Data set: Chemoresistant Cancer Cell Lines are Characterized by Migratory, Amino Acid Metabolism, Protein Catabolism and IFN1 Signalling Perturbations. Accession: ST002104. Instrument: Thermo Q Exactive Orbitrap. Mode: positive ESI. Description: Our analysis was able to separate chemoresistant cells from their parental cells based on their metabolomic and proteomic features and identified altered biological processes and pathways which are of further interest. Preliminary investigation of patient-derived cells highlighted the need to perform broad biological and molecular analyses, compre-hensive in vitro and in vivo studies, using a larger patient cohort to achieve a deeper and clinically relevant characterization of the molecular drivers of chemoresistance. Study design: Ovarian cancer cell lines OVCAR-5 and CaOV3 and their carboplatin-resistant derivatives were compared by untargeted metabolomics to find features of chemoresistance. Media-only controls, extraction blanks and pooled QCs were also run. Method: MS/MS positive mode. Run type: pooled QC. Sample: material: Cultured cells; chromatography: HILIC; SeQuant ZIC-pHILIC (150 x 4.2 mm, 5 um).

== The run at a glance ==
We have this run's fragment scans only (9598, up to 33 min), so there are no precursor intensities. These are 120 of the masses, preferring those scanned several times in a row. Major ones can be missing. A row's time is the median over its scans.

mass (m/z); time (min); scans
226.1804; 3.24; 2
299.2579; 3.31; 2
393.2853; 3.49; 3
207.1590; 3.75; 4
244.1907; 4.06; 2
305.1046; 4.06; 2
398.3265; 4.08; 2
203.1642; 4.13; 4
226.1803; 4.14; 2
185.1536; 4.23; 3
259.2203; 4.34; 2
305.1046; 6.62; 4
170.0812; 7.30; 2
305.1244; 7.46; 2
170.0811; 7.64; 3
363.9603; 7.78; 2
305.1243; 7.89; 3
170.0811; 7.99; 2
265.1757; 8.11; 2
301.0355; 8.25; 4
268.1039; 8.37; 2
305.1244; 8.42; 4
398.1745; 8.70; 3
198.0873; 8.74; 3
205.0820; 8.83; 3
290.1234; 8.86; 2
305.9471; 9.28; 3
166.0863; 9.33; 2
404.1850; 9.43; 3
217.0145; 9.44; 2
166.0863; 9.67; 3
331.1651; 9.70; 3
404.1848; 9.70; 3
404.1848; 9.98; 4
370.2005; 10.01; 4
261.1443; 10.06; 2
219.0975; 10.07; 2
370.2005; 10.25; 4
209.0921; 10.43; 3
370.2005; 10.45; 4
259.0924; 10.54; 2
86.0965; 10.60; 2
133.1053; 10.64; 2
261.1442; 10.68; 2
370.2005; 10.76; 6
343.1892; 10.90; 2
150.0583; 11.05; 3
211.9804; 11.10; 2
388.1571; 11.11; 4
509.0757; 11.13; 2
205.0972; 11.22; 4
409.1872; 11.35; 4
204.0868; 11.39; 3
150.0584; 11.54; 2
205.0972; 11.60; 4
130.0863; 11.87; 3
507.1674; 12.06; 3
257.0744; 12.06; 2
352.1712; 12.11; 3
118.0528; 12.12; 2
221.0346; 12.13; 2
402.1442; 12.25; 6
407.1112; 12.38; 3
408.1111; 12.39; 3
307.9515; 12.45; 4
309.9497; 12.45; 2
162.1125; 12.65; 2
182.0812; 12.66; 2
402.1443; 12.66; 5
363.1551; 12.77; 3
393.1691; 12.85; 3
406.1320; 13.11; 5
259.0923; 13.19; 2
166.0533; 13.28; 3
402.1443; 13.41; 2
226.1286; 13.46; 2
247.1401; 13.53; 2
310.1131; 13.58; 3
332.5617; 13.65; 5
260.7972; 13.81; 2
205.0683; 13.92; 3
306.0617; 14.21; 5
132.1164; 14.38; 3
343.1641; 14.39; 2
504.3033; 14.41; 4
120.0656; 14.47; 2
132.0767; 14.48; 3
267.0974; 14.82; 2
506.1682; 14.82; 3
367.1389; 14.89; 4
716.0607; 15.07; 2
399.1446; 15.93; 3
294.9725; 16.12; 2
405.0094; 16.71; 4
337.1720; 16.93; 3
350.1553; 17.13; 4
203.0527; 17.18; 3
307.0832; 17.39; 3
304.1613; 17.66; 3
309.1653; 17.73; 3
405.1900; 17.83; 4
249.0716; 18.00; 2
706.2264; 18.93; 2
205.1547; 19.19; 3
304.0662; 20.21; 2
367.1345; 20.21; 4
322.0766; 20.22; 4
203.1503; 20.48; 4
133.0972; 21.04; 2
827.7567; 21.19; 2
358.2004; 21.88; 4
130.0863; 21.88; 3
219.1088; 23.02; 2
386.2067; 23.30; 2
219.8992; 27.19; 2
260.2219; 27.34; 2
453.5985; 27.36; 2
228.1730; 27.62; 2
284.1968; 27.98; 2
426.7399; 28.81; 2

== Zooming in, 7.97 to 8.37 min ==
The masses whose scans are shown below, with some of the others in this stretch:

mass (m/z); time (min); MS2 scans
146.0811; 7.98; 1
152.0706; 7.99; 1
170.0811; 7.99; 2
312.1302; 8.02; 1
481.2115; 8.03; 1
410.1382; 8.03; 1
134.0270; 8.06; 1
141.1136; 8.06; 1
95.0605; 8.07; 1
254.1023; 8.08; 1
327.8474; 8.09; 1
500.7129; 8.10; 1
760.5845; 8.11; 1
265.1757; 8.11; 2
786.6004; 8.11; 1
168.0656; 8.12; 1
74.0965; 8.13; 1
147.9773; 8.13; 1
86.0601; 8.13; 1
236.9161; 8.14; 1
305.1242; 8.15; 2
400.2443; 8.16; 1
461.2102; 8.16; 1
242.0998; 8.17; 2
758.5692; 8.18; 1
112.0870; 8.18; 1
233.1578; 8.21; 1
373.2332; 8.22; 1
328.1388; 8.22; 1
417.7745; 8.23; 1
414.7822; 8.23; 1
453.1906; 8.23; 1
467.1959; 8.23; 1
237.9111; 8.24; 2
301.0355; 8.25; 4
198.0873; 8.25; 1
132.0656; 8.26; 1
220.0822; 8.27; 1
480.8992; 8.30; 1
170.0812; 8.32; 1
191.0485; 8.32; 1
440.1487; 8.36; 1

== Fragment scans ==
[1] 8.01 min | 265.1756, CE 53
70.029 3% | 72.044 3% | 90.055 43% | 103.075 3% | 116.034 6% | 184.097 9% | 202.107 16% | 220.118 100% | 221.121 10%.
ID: The ion is C11H25N2O5+. Class: Carboxylic acids and derivatives.
Assigned peaks: 90.055: C3H8NO2+ | 116.034: C4H6NO3+ | 184.097: C9H14NO3+ | 202.107: C9H16NO4+ | 220.118: C9H18NO5+

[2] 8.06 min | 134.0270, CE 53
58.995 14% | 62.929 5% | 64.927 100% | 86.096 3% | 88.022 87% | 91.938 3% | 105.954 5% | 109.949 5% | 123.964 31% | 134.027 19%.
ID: The ion is C4H8NO2S+. Much of the strong signal is not assigned to this ion.

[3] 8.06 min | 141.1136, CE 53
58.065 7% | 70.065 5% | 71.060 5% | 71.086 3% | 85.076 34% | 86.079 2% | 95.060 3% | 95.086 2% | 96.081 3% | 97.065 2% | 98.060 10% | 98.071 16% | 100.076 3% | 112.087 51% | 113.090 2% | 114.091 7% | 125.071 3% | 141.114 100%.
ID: [M+H]+ of C6H12N4; probably Methenamine, C1N2CN3CN1CN(C2)C3 or a near isomer. Class: Diazinanes.
Assigned peaks: 58.065: C3H8N+ | 70.065: C4H8N+ | 71.060: C3H7N2+ | 85.076: C4H9N2+ | 95.060: C5H7N2+ | 98.071: C4H8N3+ | 112.087: C5H10N3+ | 141.114: C6H13N4+ (precursor)
Ranked candidates for C6H12N4 [M+H]+: 0.43 Methenamine, C1N2CN3CN1CN(C2)C3 | 0.57 none of these

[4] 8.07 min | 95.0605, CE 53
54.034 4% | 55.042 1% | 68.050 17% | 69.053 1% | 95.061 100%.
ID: C5H7N2+; most likely C5H6N2 as [M+H]+. No structure assigned.
Assigned peaks: 54.034: C3H4N+ | 68.050: C4H6N+ | 95.061: C5H7N2+ (precursor)
Ranked candidates for C5H6N2 [M+H]+: 0.31 2-methylpyrazine, Cc1cnccn1 | 0.04 1-Vinylimidazole, C=Cn1ccnc1 | 0.03 3-Pyridinamine, Nc1cccnc1 | 0.62 none of these

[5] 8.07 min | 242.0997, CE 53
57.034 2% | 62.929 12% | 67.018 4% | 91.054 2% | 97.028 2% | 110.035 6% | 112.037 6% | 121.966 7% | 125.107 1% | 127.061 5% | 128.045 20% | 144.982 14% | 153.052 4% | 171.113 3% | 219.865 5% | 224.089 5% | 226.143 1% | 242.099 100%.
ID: The ion is C9H17NNaO5+. Another ion of the same compound would help confirm this.

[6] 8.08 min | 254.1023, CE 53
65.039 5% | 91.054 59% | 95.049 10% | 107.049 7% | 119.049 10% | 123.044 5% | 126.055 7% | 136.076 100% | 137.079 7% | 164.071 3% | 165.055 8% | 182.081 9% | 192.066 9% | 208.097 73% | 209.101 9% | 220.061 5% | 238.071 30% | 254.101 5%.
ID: [M+H]+ of C12H15NO5, probably N-Lactoyl-tyrosine (N-Lac-Tyr), CC(O)C(=O)NC(Cc1ccc(O)cc1)C(=O)O. Class: Carboxylic acids and derivatives.
Assigned peaks: 65.039: C5H5+ | 91.054: C7H7+ benzyl/tropylium | 95.049: C6H7O+ | 107.049: C7H7O+ hydroxybenzyl | 119.049: C8H7O+ | 123.044: C7H7O2+ | 126.055: C6H8NO2+ | 136.076: C8H10NO+ tyrosine immonium | 165.055: C9H9O3+ | 182.081: C9H12NO3+ | 192.066: C10H10NO3+ | 208.097: C11H14NO3+ | 220.061: C11H10NO4+ | 238.071: C11H12NO5+ | 254.101: C12H16NO5+ (precursor)
Ranked candidates for C12H15NO5 [M+H]+: 0.83 N-Lactoyl-tyrosine (N-Lac-Tyr), CC(O)C(=O)NC(Cc1ccc(O)cc1)C(=O)O | 0.17 none of these

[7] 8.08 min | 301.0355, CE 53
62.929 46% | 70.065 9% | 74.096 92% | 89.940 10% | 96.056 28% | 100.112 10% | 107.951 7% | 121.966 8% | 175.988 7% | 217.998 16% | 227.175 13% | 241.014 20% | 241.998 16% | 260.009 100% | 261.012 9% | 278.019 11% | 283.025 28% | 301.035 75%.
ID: Reads as metal adduct ion.

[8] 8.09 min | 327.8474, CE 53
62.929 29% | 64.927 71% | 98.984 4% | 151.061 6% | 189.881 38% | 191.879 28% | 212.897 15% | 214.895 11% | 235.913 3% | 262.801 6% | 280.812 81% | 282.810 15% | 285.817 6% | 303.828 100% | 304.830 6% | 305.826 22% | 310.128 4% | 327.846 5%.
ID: Reads as inorganic or metal-containing ion.

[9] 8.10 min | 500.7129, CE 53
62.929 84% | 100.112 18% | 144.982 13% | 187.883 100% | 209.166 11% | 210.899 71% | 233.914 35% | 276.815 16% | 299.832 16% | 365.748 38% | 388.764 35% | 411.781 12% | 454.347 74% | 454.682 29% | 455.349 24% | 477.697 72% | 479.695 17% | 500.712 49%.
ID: Reads as inorganic or metal-containing ion.

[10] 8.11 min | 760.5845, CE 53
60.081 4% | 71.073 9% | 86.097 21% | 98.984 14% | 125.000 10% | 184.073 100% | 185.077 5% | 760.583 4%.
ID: Fragments are those of a phosphatidylcholine. Mass fits PC 34:1, C42H82NO8P, as [M+H]+.
Assigned peaks: 86.097: C5H12N+ | 98.984: H4O4P+ | 125.000: C2H6O4P+ | 184.073: C5H15NO4P+ | 760.583: C42H83NO8P+ (precursor)

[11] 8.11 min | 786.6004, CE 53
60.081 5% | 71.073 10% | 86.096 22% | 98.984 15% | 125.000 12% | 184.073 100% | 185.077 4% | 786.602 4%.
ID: [M+H]+ of PC 36:2, C44H84NO8P (rule-based lipid annotation).
Assigned peaks: 60.081: C3H10N+ | 86.096: C5H12N+ | 98.984: H4O4P+ | 125.000: C2H6O4P+ | 184.073: C5H15NO4P+ | 786.602: C44H85NO8P+ (precursor)

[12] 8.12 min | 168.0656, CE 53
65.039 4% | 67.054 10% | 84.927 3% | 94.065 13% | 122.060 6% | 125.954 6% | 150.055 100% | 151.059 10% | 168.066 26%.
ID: C8H10NO3+; most likely C8H9NO3 as [M+H]+. No structure assigned. Class: Pyridines and derivatives.
Assigned peaks: 67.054: C5H7+ | 94.065: C6H8N+ | 122.060: C7H8NO+ | 150.055: C8H8NO2+ | 168.066: C8H10NO3+ (precursor)
Ranked candidates for C8H9NO3 [M+H]+: 0.15 Pyridoxal, Cc1ncc(CO)c(C=O)c1O | 0.85 none of these

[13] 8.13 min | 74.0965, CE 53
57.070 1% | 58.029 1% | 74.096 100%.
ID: The ion is C4H12N+.

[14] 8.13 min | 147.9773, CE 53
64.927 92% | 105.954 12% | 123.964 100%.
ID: Reads as inorganic or metal-containing ion. The spectrum may be mixed.

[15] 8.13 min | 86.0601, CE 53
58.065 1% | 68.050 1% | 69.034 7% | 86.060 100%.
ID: Tentatively 2-Pyrrolidinone, OC1=NCCC1 (C4H7NO, [M+H]+).
Assigned peaks: 58.065: C3H8N+ | 68.050: C4H6N+ | 69.034: C4H5O+ | 86.060: C4H8NO+ (precursor)
Ranked candidates: 0.67 2-Pyrrolidinone, OC1=NCCC1 as [M+H]+ | 0.05 gamma-Aminobutyric acid, NCCCC(=O)O as [M+H-H2O]+ | 0.28 none of these

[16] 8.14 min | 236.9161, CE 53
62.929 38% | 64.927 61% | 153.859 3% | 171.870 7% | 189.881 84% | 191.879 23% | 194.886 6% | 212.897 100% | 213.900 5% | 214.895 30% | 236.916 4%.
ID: Reads as inorganic or metal-containing ion.

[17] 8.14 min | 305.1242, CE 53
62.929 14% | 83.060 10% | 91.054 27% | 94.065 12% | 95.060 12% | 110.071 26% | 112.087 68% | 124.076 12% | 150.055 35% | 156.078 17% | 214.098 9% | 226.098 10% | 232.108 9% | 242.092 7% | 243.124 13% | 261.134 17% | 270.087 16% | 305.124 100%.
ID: C14H17N4O4+; most likely C14H16N4O4 as [M+H]+. No structure assigned. Class: Carboxylic acids and derivatives.
Assigned peaks: 83.060: C4H7N2+ | 91.054: C7H7+ | 94.065: C6H8N+ | 95.060: C5H7N2+ | 110.071: C5H8N3+ | 112.087: C5H10N3+ | 124.076: C7H10NO+ | 150.055: C8H8NO2+ | 156.078: C6H10N3O2+ | 214.098: C12H12N3O+ | 226.098: C13H12N3O+ | 232.108: C12H14N3O2+ | 242.092: C13H12N3O2+ | 243.124: C13H15N4O+ | 261.134: C13H17N4O2+ | 270.087: C14H12N3O3+ | 305.124: C14H17N4O4+ (precursor)
Ranked candidates for C14H16N4O4 [M+H]+: 0.30 Cc1ncc(CO)c(C2NC(C(=O)O)Cc3[nH]cnc32)c1O | 0.11 Cc1ncc(CO)c(C=NC(Cc2cnc[nH]2)C(=O)O)c1O | 0.05 Histamine-betaxanthin, O=C(O)C1=CC(=CC=NCCc2cnc[nH]2)CC(C(=O)O)N1 | 0.54 none of these

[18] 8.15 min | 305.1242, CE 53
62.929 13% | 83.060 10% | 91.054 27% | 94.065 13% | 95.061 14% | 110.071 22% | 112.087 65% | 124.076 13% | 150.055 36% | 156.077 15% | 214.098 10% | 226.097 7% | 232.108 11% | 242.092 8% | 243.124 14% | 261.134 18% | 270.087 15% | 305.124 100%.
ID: C14H17N4O4+; most likely C14H16N4O4 as [M+H]+. No structure assigned. Class: Carboxylic acids and derivatives.
Assigned peaks: 83.060: C4H7N2+ | 91.054: C7H7+ | 94.065: C6H8N+ | 95.061: C5H7N2+ | 110.071: C5H8N3+ | 112.087: C5H10N3+ | 124.076: C7H10NO+ | 150.055: C8H8NO2+ | 156.077: C6H10N3O2+ | 214.098: C12H12N3O+ | 226.097: C13H12N3O+ | 232.108: C12H14N3O2+ | 242.092: C13H12N3O2+ | 243.124: C13H15N4O+ | 261.134: C13H17N4O2+ | 270.087: C14H12N3O3+ | 305.124: C14H17N4O4+ (precursor)
Ranked candidates for C14H16N4O4 [M+H]+: 0.30 Cc1ncc(CO)c(C2NC(C(=O)O)Cc3[nH]cnc32)c1O | 0.11 Cc1ncc(CO)c(C=NC(Cc2cnc[nH]2)C(=O)O)c1O | 0.05 Histamine-betaxanthin, O=C(O)C1=CC(=CC=NCCc2cnc[nH]2)CC(C(=O)O)N1 | 0.54 none of these

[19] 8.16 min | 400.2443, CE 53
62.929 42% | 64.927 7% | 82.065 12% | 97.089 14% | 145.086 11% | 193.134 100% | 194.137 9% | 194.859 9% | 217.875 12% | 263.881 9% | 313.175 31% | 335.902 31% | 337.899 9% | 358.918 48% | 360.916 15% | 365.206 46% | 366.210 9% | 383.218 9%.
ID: Best ion formula, uncertain: C19H34N3O6+.
Assigned peaks: 82.065: C5H8N+ | 145.086: C7H13O3+ | 193.134: C11H17N2O+ | 313.175: C15H25N2O5+ | 365.206: C19H29N2O5+ | 383.218: C19H31N2O6+

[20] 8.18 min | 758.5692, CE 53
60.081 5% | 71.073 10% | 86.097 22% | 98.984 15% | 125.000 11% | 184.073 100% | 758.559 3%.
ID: phosphatidylcholine; PC 34:2; C42H80NO8P; [M+H]+.
Assigned peaks: 60.081: C3H10N+ | 86.097: C5H12N+ | 98.984: H4O4P+ | 125.000: C2H6O4P+ | 184.073: C5H15NO4P+

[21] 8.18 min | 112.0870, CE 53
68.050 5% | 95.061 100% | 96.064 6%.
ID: The ion is C5H10N3+.
Assigned peaks: 68.050: C4H6N+ | 95.061: C5H7N2+

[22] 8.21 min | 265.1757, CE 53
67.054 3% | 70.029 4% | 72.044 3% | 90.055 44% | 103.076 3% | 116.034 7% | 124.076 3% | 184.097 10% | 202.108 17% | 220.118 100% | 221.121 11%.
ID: The ion is C11H25N2O5+. Class: Carboxylic acids and derivatives.
Assigned peaks: 90.055: C3H8NO2+ | 116.034: C4H6NO3+ | 184.097: C9H14NO3+ | 202.108: C9H16NO4+ | 220.118: C9H18NO5+

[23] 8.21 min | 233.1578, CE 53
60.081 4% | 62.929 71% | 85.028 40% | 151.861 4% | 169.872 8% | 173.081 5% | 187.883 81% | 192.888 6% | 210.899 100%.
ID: The ion is C11H22NO4+. What was isolated is the M+1 isotope of that ion. The spectrum may be mixed.

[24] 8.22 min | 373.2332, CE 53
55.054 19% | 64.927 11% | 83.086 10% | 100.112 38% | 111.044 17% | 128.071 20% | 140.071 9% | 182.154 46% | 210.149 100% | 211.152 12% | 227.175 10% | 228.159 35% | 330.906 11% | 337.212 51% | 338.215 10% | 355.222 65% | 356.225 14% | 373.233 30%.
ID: The ion is C18H33N2O6+.
Assigned peaks: 55.054: C4H7+ | 83.086: C6H11+ | 100.112: C6H14N+ | 111.044: C6H7O2+ | 128.071: C6H10NO2+ | 140.071: C7H10NO2+ | 182.154: C11H20NO+ | 210.149: C12H20NO2+ | 227.175: C12H23N2O2+ | 228.159: C12H22NO3+ | 337.212: C18H29N2O4+ | 355.222: C18H31N2O5+ | 373.233: C18H33N2O6+ (precursor)

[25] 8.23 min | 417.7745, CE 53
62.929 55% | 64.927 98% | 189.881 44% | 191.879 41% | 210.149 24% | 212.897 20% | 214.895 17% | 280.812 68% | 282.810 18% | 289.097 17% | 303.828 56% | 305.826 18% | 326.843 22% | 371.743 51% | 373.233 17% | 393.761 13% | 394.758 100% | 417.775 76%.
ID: Reads as inorganic or metal-containing ion.

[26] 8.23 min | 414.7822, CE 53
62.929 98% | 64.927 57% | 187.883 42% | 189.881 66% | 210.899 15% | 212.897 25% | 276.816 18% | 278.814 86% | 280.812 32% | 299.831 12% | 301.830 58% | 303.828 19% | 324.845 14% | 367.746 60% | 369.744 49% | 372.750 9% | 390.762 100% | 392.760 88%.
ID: Reads as inorganic or metal-containing ion.

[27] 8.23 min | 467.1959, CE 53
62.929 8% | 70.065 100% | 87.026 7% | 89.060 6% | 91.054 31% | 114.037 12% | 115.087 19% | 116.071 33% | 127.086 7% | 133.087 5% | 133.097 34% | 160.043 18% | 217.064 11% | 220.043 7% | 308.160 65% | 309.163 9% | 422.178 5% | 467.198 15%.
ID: C21H31N4O6S+; most likely C21H30N4O6S as [M+H]+. No structure assigned. Class: Carboxylic acids and derivatives.
Assigned peaks: 70.065: C4H8N+ | 87.026: C4H7S+ | 91.054: C7H7+ | 114.037: C5H8NS+ | 115.087: C5H11N2O+ | 116.071: C5H10NO2+ | 127.086: C6H11N2O+ | 133.097: C5H13N2O2+ | 160.043: C6H10NO2S+ | 220.043: C11H10NO2S+ | 308.160: C15H22N3O4+ | 467.198: C21H31N4O6S+ (precursor)
Ranked candidates for C21H30N4O6S [M+H]+: 0.22 CC1(C)SC(C(NC(=O)Cc2ccccc2)C(=O)NCCCC(N)C(=O)O)NC1C(=O)O (in silico) | 0.78 none of these

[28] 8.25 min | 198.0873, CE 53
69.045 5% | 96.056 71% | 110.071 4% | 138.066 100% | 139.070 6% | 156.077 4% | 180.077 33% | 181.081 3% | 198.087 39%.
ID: C8H12N3O3+; most likely C8H11N3O3 as [M+H]+. No structure assigned.
Assigned peaks: 69.045: C3H5N2+ | 96.056: C4H6N3+ | 138.066: C6H8N3O+ | 156.077: C6H10N3O2+ | 180.077: C8H10N3O2+ | 198.087: C8H12N3O3+ (precursor)
Ranked candidates for C8H11N3O3 [M+H]+: 0.19 3-(2-acetamido-1H-imidazol-5-yl)propanoic acid, CC(=O)Nc1ncc(CCC(=O)O)[nH]1 | 0.03 CC(=O)Nc1nc[nH]c1CCC(=O)O (in silico) | 0.78 none of these

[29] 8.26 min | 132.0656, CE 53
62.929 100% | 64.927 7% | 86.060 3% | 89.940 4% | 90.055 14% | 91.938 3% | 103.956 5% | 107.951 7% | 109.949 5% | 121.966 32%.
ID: C5H10NO3+; most likely C5H9NO3 as [M+H]+. No structure assigned. Much of the strong signal is not assigned to this ion.

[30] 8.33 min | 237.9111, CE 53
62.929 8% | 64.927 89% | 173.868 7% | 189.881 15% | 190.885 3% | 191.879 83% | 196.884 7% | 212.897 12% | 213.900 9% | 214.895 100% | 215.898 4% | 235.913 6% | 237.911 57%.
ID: Reads as inorganic or metal-containing ion.

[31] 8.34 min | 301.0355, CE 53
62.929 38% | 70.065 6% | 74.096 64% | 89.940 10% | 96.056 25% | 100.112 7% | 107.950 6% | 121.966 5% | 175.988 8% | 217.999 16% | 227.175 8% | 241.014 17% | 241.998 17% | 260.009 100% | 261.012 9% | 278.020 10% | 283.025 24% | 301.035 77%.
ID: Reads as metal adduct ion.

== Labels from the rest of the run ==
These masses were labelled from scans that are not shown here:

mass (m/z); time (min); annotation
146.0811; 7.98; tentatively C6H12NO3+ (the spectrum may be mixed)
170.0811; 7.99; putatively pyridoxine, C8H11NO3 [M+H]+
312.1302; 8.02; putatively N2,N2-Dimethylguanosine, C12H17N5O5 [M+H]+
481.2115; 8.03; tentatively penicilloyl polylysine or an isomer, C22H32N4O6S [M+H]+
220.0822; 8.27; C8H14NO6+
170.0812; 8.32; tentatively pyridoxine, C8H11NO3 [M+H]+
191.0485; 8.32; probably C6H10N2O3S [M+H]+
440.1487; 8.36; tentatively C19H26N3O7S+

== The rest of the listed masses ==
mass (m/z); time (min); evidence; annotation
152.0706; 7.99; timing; probably [M+H-H2O]+ of the molecule that gives 170.0811 (putatively pyridoxine)
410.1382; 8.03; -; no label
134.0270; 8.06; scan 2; probably C4H8NO2S+ (the spectrum may be mixed)
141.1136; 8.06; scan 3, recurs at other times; likely Methenamine or an isomer, C6H12N4 [M+H]+, usually a lab contaminant (perhaps background, or a peak's tail)
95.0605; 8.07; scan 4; probably C5H6N2 [M+H]+
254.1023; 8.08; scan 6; likely N-Lactoyl-tyrosine (N-Lac-Tyr), C12H15NO5 [M+H]+
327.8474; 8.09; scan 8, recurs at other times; probably an inorganic or metal-containing ion (perhaps background, or a peak's tail)
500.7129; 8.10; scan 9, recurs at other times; probably an inorganic or metal-containing ion (perhaps background, or a peak's tail)
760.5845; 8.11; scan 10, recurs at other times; PC 34:1, C42H82NO8P [M+H]+ (perhaps background, or a peak's tail)
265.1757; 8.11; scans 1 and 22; C11H25N2O5+
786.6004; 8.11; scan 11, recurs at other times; PC 36:2, C44H84NO8P [M+H]+ (perhaps background, or a peak's tail)
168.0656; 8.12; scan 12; probably C8H9NO3 [M+H]+
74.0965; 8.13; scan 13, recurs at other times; probably C4H12N+ (perhaps background, or a peak's tail)
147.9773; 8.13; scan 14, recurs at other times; probably an inorganic or metal-containing ion (perhaps background, or a peak's tail)
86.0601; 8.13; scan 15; tentatively 2-Pyrrolidinone, C4H7NO [M+H]+
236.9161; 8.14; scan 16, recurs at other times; probably an inorganic or metal-containing ion (perhaps background, or a peak's tail)
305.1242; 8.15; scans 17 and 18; probably C14H16N4O4 [M+H]+
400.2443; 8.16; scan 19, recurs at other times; tentatively C19H34N3O6+ (perhaps background, or a peak's tail)
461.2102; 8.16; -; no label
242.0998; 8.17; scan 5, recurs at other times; probably C9H17NNaO5+ (perhaps background, or a peak's tail)
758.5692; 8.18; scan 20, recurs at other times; PC 34:2, C42H80NO8P [M+H]+ (perhaps background, or a peak's tail)
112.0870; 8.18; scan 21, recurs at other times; C5H10N3+ (perhaps background, or a peak's tail)
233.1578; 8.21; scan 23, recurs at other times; perhaps an isotope peak of C11H22NO4+ (perhaps background, or a peak's tail)
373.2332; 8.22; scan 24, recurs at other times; C18H33N2O6+ (perhaps background, or a peak's tail)
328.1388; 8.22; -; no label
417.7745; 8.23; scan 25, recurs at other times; probably an inorganic or metal-containing ion (perhaps background, or a peak's tail)
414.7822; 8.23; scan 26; probably an inorganic or metal-containing ion
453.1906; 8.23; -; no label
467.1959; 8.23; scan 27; probably C21H30N4O6S [M+H]+
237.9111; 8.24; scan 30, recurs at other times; probably an inorganic or metal-containing ion (perhaps background, or a peak's tail)
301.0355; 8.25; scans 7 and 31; probably a metal adduct ion
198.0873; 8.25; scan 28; probably C8H11N3O3 [M+H]+
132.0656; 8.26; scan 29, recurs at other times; probably C5H9NO3 [M+H]+ (the spectrum may be mixed) (perhaps background, or a peak's tail)
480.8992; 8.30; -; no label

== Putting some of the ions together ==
- At 7.99 min, 2 masses probably come from one molecule, putatively pyridoxine (C8H11NO3): 170.0811 [M+H]+ and 152.0706 [M+H-H2O]+.